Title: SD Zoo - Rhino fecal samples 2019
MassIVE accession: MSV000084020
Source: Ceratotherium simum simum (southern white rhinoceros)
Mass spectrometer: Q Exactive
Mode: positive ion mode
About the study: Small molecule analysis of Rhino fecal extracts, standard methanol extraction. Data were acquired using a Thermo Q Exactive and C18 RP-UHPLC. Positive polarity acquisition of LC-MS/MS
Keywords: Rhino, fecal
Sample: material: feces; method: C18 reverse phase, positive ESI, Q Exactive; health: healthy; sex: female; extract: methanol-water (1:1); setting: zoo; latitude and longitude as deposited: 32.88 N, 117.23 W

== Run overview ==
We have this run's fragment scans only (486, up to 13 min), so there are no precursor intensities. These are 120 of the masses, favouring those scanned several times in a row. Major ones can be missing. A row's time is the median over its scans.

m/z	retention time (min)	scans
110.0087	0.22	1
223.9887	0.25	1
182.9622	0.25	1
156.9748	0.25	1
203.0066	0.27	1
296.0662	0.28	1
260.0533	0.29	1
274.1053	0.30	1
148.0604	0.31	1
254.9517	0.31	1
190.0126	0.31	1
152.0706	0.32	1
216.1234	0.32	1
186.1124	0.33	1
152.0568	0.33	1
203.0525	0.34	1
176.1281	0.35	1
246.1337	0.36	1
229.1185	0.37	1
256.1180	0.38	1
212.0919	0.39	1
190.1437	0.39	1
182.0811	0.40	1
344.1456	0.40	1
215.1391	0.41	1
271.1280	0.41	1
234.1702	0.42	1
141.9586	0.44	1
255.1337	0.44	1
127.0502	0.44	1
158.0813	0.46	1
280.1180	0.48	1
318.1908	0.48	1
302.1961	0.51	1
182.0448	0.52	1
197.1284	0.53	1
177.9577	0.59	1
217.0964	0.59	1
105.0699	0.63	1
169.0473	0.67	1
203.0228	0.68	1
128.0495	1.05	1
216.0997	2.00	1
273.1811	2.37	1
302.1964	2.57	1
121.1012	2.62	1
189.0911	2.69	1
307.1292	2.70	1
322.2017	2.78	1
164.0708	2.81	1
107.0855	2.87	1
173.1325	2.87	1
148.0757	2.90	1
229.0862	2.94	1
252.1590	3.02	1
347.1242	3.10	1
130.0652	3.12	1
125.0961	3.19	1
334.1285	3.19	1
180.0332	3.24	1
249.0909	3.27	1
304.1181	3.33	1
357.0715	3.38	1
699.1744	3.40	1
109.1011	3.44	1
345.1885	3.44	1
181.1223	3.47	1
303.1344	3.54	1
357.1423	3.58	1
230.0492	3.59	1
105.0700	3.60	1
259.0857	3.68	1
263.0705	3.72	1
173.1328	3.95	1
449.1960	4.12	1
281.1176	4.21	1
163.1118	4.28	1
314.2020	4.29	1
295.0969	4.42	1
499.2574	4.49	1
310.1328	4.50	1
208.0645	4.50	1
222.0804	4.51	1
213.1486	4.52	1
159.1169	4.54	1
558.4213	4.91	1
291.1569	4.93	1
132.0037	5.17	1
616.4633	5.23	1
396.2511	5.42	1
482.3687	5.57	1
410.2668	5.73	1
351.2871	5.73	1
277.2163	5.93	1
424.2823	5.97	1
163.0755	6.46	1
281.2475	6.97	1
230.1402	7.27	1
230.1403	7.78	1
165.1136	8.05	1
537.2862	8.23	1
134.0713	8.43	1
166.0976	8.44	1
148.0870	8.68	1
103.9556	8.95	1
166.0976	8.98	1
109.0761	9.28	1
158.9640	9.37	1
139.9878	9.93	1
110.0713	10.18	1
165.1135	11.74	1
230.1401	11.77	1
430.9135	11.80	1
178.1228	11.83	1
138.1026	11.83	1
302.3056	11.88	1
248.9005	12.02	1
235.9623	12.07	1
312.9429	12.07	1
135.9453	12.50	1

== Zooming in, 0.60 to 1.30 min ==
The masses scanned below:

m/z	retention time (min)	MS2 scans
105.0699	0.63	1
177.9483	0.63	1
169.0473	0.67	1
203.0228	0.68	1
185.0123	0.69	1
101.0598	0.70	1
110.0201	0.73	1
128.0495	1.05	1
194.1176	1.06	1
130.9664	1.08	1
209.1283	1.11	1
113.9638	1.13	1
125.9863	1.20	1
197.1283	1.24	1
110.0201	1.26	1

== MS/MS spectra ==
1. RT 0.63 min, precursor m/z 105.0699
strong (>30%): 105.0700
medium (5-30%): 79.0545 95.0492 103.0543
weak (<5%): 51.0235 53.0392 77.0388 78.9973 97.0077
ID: Ion formula C8H9+; adduct and structure open.

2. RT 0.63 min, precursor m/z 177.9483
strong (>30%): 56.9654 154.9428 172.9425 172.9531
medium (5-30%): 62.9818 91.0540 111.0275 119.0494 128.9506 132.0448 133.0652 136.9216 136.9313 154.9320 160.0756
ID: Likely inorganic or metal-containing ion.

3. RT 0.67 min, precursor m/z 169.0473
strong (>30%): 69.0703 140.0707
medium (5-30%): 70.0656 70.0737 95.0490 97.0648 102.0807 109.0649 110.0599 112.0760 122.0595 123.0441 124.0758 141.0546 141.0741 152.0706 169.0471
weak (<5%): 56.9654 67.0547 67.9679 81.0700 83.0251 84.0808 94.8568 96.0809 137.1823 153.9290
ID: By mass alone: 97.0648 C6H9O+, 69.0703 C5H9+.

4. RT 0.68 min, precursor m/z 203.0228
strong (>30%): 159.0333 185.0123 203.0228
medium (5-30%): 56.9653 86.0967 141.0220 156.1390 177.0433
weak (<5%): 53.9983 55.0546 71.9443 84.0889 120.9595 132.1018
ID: Reads as calcium adduct ion (CaC6H11O5+).

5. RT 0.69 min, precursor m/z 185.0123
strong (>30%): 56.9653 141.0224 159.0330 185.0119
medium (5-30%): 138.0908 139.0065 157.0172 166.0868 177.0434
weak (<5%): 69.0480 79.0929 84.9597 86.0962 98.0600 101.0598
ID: Reads as calcium adduct ion (CaC6H9O4+).

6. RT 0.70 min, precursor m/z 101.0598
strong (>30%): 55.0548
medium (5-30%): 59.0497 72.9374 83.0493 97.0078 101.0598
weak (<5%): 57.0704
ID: [M+H]+ of C5H8O2; best candidate, uncertain: 5-valerolactone, O=C1CCCCO1.
Chance of each structure for C5H8O2 [M+H]+: 64% 5-valerolactone, O=C1CCCCO1 | 5% Gamma-Valerolactone, CC1CCC(=O)O1 | 31% none of these
Peak assignments: m/z 55.0548 C4H7+ | m/z 59.0497 C3H7O+ | m/z 83.0493 C5H7O+ | m/z 101.0598 C5H9O2+ precursor

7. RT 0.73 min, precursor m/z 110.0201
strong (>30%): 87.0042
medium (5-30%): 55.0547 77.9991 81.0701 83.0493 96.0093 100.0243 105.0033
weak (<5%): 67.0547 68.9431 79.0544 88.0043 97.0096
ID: Likely inorganic or metal-containing ion. A better scan would help confirm this.

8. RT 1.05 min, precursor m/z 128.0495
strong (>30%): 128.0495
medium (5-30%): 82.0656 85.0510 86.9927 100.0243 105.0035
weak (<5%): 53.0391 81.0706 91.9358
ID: Best ion formula, uncertain: C9H6N+. This ion alone may not settle the call.

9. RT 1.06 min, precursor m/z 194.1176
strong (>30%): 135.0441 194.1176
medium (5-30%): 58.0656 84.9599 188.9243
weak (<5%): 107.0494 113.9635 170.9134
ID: [M]+ of C11H16NO2; best candidate, uncertain: (4-carboxyphenyl)methyl-trimethylazanium, C[N+](C)(C)Cc1ccc(C(=O)O)cc1.
Chance of each structure for C11H16NO2 [M]+: 56% (4-carboxyphenyl)methyl-trimethylazanium, C[N+](C)(C)Cc1ccc(C(=O)O)cc1 | 6% (3-carboxyphenyl)methyl-trimethylazanium, C[N+](C)(C)Cc1cccc(C(=O)O)c1 | 38% none of these
Peak assignments: m/z 58.0656 C3H8N+ | m/z 107.0494 C7H7O+ | m/z 135.0441 C8H7O2+ | m/z 194.1176 C11H16NO2+ precursor

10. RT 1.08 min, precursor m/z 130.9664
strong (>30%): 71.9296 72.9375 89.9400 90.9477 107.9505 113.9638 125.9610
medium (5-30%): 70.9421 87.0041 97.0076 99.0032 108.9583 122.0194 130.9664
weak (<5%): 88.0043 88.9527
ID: Likely inorganic or metal-containing ion.

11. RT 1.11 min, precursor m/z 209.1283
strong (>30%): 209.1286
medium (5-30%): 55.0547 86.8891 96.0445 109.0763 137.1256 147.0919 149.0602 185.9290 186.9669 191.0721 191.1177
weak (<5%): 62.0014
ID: Best ion formula, uncertain: C11H17N2O2+.
Peak assignments: m/z 55.0547 C4H7+ | m/z 96.0445 C5H6NO+ | m/z 109.0763 C6H9N2+ | m/z 147.0919 C9H11N2+ | m/z 149.0602 C9H9O2+ | m/z 191.1177 C11H15N2O+ | m/z 209.1286 C11H17N2O2+ precursor

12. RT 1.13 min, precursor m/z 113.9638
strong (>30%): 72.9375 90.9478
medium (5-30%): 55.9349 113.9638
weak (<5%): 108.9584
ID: Likely inorganic or metal-containing ion.

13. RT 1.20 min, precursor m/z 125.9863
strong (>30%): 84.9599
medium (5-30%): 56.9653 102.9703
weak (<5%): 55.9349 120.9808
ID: Reads as calcium adduct ion (CaC3H4NO2+).

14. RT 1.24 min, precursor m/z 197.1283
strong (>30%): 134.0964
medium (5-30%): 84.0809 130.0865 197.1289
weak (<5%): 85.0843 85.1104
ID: [M+H]+ of C10H16N2O2, probably alpha-Amino-1H-pyrrole-1-hexanoic acid, NC(CCCCn1cccc1)C(=O)O.
Chance of each structure for C10H16N2O2 [M+H]+: 72% alpha-Amino-1H-pyrrole-1-hexanoic acid, NC(CCCCn1cccc1)C(=O)O | 28% none of these
Peak assignments: m/z 84.0809 C5H10N+ | m/z 130.0865 C6H12NO2+ (*CCCCC(N)C(=O)O) | m/z 134.0964 C9H12N+ | m/z 197.1289 C10H17N2O2+ precursor

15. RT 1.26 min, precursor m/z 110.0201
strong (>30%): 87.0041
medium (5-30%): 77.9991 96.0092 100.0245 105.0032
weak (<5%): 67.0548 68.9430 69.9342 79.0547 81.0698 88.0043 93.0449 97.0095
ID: Likely inorganic or metal-containing ion. A better scan would help confirm this.

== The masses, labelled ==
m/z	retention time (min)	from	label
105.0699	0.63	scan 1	probably C8H9+
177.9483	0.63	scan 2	probably an inorganic or metal-containing ion
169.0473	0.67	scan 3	unknown
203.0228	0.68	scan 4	probably a calcium adduct ion
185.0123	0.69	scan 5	probably a calcium adduct ion
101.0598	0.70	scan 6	tentatively 5-valerolactone, C5H8O2 [M+H]+
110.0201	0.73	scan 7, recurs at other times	probably an inorganic or metal-containing ion (perhaps background, or a peak's tail)
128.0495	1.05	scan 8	tentatively C9H6N+
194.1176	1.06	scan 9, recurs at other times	tentatively (4-carboxyphenyl)methyl-trimethylazanium, C11H16NO2 [M]+, usually a lab contaminant (perhaps background, or a peak's tail)
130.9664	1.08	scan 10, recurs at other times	probably an inorganic or metal-containing ion (perhaps background, or a peak's tail)
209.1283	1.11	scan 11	tentatively C11H17N2O2+
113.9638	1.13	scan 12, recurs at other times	probably an inorganic or metal-containing ion (perhaps background, or a peak's tail)
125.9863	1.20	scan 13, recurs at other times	probably a calcium adduct ion (perhaps background, or a peak's tail)
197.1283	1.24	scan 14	likely alpha-Amino-1H-pyrrole-1-hexanoic acid, C10H16N2O2 [M+H]+
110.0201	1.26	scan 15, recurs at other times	probably an inorganic or metal-containing ion (perhaps background, or a peak's tail)